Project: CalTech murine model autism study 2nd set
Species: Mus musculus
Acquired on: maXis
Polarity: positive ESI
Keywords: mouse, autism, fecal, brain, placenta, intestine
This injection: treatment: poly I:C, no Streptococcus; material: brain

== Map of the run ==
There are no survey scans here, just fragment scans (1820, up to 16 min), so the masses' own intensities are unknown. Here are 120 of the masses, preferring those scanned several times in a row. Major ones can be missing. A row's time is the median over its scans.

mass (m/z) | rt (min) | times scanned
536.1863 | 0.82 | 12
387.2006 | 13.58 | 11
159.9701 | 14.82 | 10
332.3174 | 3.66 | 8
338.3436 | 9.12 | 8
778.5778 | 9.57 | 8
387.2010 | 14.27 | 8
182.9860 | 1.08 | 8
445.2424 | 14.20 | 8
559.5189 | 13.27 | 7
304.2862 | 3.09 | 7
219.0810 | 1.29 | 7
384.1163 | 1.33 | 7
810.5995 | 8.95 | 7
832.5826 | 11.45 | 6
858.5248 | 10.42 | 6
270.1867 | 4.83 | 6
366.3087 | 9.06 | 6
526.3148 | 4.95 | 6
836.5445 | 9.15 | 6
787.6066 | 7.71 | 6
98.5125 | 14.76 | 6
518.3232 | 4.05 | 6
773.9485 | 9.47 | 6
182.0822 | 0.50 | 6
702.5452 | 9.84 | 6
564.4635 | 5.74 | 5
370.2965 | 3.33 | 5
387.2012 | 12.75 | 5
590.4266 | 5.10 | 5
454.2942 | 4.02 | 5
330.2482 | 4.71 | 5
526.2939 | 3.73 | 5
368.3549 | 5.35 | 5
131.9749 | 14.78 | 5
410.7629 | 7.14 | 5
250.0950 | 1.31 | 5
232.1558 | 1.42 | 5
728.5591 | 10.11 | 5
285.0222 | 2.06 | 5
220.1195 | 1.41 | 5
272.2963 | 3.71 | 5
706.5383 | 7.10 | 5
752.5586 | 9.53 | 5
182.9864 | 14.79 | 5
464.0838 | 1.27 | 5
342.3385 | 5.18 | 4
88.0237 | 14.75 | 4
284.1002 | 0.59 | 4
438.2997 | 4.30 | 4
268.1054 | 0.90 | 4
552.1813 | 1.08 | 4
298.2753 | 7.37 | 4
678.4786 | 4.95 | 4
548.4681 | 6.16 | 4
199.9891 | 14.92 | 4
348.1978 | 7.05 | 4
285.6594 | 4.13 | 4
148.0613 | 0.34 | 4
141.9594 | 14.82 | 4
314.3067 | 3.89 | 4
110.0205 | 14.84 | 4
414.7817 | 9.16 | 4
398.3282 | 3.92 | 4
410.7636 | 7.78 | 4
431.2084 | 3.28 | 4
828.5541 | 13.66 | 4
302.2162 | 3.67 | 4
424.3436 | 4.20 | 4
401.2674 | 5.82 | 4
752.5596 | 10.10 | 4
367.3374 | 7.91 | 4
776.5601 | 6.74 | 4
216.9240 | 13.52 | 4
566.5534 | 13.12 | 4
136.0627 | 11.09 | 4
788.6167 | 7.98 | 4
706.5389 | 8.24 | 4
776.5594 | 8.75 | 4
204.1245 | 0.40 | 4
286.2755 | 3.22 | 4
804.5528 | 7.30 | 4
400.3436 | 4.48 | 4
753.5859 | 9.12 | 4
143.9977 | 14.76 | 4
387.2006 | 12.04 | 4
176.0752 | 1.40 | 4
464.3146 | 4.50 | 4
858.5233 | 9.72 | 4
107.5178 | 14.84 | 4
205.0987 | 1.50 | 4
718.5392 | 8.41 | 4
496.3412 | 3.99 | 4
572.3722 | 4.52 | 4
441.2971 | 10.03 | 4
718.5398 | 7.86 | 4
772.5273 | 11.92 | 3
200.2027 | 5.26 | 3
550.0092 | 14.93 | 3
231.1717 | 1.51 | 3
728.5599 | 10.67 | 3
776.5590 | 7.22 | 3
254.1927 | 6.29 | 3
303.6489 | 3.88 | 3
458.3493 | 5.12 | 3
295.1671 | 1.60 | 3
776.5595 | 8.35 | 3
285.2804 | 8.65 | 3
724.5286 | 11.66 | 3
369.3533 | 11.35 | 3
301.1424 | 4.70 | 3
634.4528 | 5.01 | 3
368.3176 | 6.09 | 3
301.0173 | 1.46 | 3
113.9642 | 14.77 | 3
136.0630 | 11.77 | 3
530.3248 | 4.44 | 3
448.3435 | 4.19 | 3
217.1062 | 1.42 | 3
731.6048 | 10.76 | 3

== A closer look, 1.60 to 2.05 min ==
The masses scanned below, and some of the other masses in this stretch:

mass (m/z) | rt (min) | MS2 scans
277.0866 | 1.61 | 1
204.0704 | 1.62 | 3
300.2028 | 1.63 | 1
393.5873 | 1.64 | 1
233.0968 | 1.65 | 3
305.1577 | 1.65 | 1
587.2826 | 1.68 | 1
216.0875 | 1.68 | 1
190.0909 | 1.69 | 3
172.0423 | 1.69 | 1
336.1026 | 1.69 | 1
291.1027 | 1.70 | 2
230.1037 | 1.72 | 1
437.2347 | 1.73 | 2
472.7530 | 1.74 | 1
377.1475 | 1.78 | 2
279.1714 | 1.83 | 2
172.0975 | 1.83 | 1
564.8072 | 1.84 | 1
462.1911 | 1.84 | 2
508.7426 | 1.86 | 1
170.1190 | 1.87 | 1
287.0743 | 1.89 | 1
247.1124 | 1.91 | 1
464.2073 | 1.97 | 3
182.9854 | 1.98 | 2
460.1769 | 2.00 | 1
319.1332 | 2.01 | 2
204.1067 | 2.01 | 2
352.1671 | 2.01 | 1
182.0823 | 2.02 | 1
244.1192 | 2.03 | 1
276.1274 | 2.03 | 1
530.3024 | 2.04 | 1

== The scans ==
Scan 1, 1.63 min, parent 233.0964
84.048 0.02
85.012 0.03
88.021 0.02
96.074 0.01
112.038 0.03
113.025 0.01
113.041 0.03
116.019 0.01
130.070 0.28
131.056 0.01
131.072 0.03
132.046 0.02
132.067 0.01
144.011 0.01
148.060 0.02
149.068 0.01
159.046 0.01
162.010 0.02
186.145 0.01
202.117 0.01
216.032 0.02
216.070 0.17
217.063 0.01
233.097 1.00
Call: Likely formula C9H16N2O3S ([M+H]+, ion C9H17N2O3S+).
Peaks:
  88.021 C3H6NS+
  130.070 C6H12NS+
  132.046 C8H6NO+
  132.067 C5H10NO3+
  144.011 C5H6NO2S+ (C4H11NO lost)
  216.070 C9H14NO3S+ (NH3 lost)
  233.097 C9H17N2O3S+ precursor
Structure candidates for C9H16N2O3S [M+H]+, most likely first:
  C=CCCSCC(N)C(=O)NCC(=O)O (in silico) 0.06
  CC1(C)CSCC(C(=O)NCC(=O)O)N1 (in silico) 0.04
  not listed 0.90

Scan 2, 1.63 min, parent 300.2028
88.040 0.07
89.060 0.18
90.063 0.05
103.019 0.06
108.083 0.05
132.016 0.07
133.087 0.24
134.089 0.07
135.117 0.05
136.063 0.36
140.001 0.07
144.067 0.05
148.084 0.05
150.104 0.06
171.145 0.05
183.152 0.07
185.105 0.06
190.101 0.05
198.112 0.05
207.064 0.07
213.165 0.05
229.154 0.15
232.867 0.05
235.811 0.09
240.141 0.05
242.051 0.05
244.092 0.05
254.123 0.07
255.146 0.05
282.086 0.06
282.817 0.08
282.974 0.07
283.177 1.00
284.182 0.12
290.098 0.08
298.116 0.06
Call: Neutral losses: NH3 to 283.177. Fragments with one fitting formula: 89.060 C4H9O2+, 88.040 C3H6NO2+. Often a marker: 89.060 (polyethylene glycol unit); isomers are possible.

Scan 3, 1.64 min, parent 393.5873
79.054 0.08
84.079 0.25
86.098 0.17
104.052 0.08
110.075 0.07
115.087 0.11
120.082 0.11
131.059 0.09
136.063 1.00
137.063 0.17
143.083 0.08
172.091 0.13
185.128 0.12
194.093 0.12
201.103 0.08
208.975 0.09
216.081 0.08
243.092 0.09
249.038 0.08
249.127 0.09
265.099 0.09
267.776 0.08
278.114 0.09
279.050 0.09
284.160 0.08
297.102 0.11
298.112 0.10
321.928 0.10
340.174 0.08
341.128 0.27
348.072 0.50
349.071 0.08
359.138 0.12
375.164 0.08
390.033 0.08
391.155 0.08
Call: Fragments with one fitting formula: 120.082 C8H10N+, 115.087 C5H11N2O+, 86.098 C5H12N+. Often a marker: 86.098 (leucine or isoleucine immonium); isomers are possible.

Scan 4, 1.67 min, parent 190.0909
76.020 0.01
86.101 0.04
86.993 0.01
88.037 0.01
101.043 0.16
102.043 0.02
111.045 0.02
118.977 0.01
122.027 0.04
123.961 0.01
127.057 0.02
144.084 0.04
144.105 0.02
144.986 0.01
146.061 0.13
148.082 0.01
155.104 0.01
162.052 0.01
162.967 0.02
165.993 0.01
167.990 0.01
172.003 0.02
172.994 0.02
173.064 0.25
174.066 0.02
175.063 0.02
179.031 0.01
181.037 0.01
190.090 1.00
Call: Likely formula C8H15NO2S ([M+H]+, ion C8H16NO2S+). A better scan would help confirm this.
Peaks:
  101.043 C5H9S+ (C3H7NO2 lost)
  111.045 C6H7O2+
  122.027 C3H8NO2S+ (C5H8 lost)
  127.057 C7H11S+ (CH5NO2 lost)
  144.084 C7H14NS+ (CH2O2 lost)
  173.064 C8H13O2S+ (NH3 lost)
  190.090 C8H16NO2S+ precursor

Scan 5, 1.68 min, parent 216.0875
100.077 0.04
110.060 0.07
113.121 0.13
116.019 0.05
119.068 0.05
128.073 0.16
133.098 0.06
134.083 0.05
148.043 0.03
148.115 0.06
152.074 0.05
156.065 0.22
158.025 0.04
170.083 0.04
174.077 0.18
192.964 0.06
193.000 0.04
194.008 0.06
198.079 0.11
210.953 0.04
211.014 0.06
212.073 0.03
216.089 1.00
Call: Likely formula C9H13NO5 ([M+H]+, ion C9H14NO5+).

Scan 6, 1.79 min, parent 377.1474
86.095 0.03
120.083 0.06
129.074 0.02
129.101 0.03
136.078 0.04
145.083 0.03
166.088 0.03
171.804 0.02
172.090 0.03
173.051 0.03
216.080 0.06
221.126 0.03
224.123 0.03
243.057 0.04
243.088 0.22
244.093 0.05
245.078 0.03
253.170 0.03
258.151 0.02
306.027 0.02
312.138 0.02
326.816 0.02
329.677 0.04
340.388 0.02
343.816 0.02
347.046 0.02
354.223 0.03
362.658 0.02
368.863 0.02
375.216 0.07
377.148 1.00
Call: Tentatively Riboflavin, Cc1cc2nc3c(=O)[nH]c(=O)nc-3n(CC(O)C(O)C(O)CO)c2cc1C (C17H20N4O6, [M+H]+).

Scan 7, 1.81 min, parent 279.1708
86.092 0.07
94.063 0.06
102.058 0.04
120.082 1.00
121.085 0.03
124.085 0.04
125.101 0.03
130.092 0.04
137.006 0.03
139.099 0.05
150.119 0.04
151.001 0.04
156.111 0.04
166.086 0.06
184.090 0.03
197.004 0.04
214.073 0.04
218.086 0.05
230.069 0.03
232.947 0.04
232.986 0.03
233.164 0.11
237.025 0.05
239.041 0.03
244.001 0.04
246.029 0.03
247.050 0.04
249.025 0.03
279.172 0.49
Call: Likely formula C15H22N2O3 ([M+H]+, ion C15H23N2O3+). Class: Carboxylic acids and derivatives.
Peaks:
  120.082 C8H10N+
  166.086 C9H12NO2+
  279.172 C15H23N2O3+ precursor
Structure candidates for C15H22N2O3 [M+H]+, most likely first:
  H-Phe-Leu-OH, CC(C)CC(NC(=O)C(N)Cc1ccccc1)C(=O)O 0.14
  Phenylalanylisoleucine, CCC(C)C(NC(=O)C(N)Cc1ccccc1)C(=O)O 0.04
  not listed 0.82

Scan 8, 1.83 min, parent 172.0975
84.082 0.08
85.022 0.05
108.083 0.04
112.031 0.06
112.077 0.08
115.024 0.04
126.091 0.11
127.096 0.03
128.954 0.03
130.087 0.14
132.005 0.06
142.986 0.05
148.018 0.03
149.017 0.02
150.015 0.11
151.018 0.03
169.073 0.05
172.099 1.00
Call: Likely formula C8H13NO3 ([M+H]+, ion C8H14NO3+).

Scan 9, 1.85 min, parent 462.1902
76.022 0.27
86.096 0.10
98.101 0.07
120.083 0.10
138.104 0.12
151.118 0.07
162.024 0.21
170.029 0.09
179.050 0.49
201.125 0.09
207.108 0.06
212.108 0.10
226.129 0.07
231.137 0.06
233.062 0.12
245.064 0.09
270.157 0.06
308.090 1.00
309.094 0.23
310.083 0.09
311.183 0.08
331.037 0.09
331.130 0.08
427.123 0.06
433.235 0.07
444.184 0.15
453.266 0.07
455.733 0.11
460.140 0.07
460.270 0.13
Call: Ion formula probably C19H32N3O8S+. A better scan would help confirm this.
Peaks:
  76.022 C2H6NS+
  138.104 C7H12N3+
  162.024 C8H6N2S+•
  170.029 C7H8NO2S+
  201.125 C9H17N2O3+
  226.129 C8H20NO6+
  233.062 C16H9O2+
  245.064 C14H13O2S+
  270.157 C10H24NO7+
  308.090 C10H18N3O6S+
  311.183 C12H27N2O7+
  331.130 C17H19N2O5+
  444.184 C19H30N3O7S+ (H2O lost)

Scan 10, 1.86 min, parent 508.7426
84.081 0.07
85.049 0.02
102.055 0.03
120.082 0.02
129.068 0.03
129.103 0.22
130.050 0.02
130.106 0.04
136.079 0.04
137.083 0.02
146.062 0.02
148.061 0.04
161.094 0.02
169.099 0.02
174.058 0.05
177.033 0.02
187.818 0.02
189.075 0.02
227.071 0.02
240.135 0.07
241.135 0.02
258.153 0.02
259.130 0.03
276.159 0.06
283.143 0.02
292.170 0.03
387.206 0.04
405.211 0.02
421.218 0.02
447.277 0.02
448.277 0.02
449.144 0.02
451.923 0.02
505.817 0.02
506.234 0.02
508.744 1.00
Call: Fragments with one fitting formula: 130.050 C5H8NO3+, 120.082 C8H10N+, 102.055 C4H8NO2+, 84.081 C5H10N+. Often a marker: 84.081 (lysine or pipecolate immonium); isomers are possible.

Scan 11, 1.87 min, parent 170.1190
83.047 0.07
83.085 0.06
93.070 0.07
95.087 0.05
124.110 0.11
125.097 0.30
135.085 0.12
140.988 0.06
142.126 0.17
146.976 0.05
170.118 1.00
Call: Composition C9H16NO2+; not identified further. A better scan would help confirm this.

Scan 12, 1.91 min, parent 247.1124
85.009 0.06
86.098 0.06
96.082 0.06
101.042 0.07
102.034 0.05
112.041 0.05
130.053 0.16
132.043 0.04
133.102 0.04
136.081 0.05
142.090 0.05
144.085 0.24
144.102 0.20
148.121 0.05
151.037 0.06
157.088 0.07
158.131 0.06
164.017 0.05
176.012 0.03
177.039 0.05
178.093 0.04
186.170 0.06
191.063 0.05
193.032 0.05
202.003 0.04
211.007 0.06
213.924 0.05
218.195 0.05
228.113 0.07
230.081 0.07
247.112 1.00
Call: Ion formula probably C10H19N2O3S+. A better scan would help confirm this.
Peaks:
  86.098 C5H12N+
  96.082 C6H10N+
  101.042 C5H9S+
  102.034 C7H4N+
  112.041 C5H6NO2+
  130.053 C8H6N2+•
  133.102 C10H13+
  136.081 C5H14NOS+
  144.085 C7H14NS+
  144.102 C7H14NO2+
  247.112 C10H19N2O3S+ precursor

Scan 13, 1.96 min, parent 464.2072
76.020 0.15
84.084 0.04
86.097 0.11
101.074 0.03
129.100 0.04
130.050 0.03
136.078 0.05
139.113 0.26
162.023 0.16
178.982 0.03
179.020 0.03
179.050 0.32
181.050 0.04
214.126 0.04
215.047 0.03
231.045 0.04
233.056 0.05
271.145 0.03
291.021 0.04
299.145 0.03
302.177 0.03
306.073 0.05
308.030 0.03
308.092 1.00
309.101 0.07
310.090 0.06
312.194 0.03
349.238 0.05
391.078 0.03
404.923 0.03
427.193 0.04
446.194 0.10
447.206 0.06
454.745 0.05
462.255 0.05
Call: [M+H]+ of C19H33N3O8S; probably 4-hydroxynonenal glutathione, CCCCCC(O)C(CC=O)SCC(NC(=O)CCC(N)C(=O)O)C(=O)NCC(=O)O or a near isomer. Class: Carboxylic acids and derivatives.
Peaks:
  86.097 C5H12N+
  139.113 C9H15O+
  162.023 C5H8NO3S+
  233.056 C11H9N2O4+
  308.092 C10H18N3O6S+
  309.101 C12H21O7S+

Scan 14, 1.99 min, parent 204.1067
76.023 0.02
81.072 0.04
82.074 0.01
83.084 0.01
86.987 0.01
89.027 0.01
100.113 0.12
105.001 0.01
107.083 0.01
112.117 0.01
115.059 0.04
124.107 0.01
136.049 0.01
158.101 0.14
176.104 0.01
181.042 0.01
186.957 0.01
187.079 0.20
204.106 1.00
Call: Likely formula C9H17NO2S ([M+H]+, ion C9H18NO2S+). Class: Carboxylic acids and derivatives.
Peaks:
  76.023 C2H6NS+
  100.113 C6H14N+
  105.001 C3H5O2S+ (C6H13N lost)
  115.059 C6H11S+ (C3H7NO2 lost)
  158.101 C8H16NS+ (CH2O2 lost)
  187.079 C9H15O2S+ (NH3 lost)
  204.106 C9H18NO2S+ precursor
Structure candidates for C9H17NO2S [M+H]+, most likely first:
  2-pentyl-1,3-thiazolidine-4-carboxylic acid, CCCCCC1NC(C(=O)O)CS1 0.25
  2-pentan-2-yl-1,3-thiazolidine-4-carboxylic acid, CCCC(C)C1NC(C(=O)O)CS1 0.10
  CC(C)CCC1NC(C(=O)O)CS1 (in silico) 0.06
  not listed 0.59

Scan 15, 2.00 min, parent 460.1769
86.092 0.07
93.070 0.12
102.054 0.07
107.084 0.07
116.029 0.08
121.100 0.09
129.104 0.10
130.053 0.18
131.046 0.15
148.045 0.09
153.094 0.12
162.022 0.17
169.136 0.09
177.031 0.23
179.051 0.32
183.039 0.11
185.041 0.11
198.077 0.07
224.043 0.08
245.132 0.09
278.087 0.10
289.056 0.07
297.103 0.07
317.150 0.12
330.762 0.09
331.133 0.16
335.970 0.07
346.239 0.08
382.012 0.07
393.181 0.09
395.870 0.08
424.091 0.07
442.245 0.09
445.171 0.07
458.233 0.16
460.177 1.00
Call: Neutral losses: C5H7NO3 to 331.133. Fragments with one fitting formula: 129.104 C6H13N2O+, 93.070 C7H9+.

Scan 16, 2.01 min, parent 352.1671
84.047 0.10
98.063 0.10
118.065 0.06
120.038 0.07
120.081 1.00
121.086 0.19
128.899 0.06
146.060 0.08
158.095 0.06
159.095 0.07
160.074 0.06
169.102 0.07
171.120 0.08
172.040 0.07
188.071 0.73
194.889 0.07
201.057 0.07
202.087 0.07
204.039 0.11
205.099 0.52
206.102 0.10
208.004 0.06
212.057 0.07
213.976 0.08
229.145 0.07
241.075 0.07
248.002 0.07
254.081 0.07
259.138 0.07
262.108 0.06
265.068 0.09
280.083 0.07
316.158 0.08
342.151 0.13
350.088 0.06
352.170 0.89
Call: Formula candidates: C17H23FN3O4+ 0.73. Top candidate: [M+H]+ of C17H22FN3O4. Under C17H23FN3O4+: assigned product ions: 262.108 C14H16NO4+, 229.145 C12H21O4+, 201.057 C9H10FO4+, 159.095 C7H12FN2O+, 146.060 C9H8NO+, 120.081 C8H10N+, 118.065 C8H8N+. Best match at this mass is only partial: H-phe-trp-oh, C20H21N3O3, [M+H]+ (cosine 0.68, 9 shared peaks).

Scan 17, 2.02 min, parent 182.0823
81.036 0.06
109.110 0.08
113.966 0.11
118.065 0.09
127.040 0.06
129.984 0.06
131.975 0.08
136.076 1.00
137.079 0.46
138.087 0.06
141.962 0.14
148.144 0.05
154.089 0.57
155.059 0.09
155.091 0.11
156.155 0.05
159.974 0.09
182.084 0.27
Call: Composition C9H12NO3+; not identified further. A better scan would help confirm this.

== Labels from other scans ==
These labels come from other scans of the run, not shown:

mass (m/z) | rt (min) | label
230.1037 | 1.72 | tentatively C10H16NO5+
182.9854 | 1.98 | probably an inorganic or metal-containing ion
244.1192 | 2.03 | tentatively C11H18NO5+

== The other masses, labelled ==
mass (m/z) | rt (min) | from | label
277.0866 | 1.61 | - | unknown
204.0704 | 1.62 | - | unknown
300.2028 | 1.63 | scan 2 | unknown
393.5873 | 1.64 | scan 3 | unknown
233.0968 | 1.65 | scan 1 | probably C9H16N2O3S [M+H]+
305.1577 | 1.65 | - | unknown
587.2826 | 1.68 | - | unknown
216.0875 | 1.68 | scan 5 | probably C9H13NO5 [M+H]+
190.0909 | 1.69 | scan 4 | probably C8H15NO2S [M+H]+
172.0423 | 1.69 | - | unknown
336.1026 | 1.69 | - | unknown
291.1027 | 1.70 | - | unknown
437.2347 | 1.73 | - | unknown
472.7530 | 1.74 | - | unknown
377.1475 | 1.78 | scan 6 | tentatively Riboflavin, C17H20N4O6 [M+H]+
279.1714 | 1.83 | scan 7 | probably C15H22N2O3 [M+H]+
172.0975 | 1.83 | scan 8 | probably C8H13NO3 [M+H]+
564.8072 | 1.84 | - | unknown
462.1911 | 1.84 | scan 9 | tentatively C19H32N3O8S+
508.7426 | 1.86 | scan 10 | unknown
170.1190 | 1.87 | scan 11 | probably C9H16NO2+
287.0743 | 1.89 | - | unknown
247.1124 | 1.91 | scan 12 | tentatively C10H19N2O3S+
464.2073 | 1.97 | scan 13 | likely 4-hydroxynonenal glutathione or an isomer, C19H33N3O8S [M+H]+
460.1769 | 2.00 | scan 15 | unknown
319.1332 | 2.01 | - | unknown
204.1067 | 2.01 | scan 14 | probably C9H17NO2S [M+H]+
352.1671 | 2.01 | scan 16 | unknown
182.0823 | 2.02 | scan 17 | probably C9H12NO3+
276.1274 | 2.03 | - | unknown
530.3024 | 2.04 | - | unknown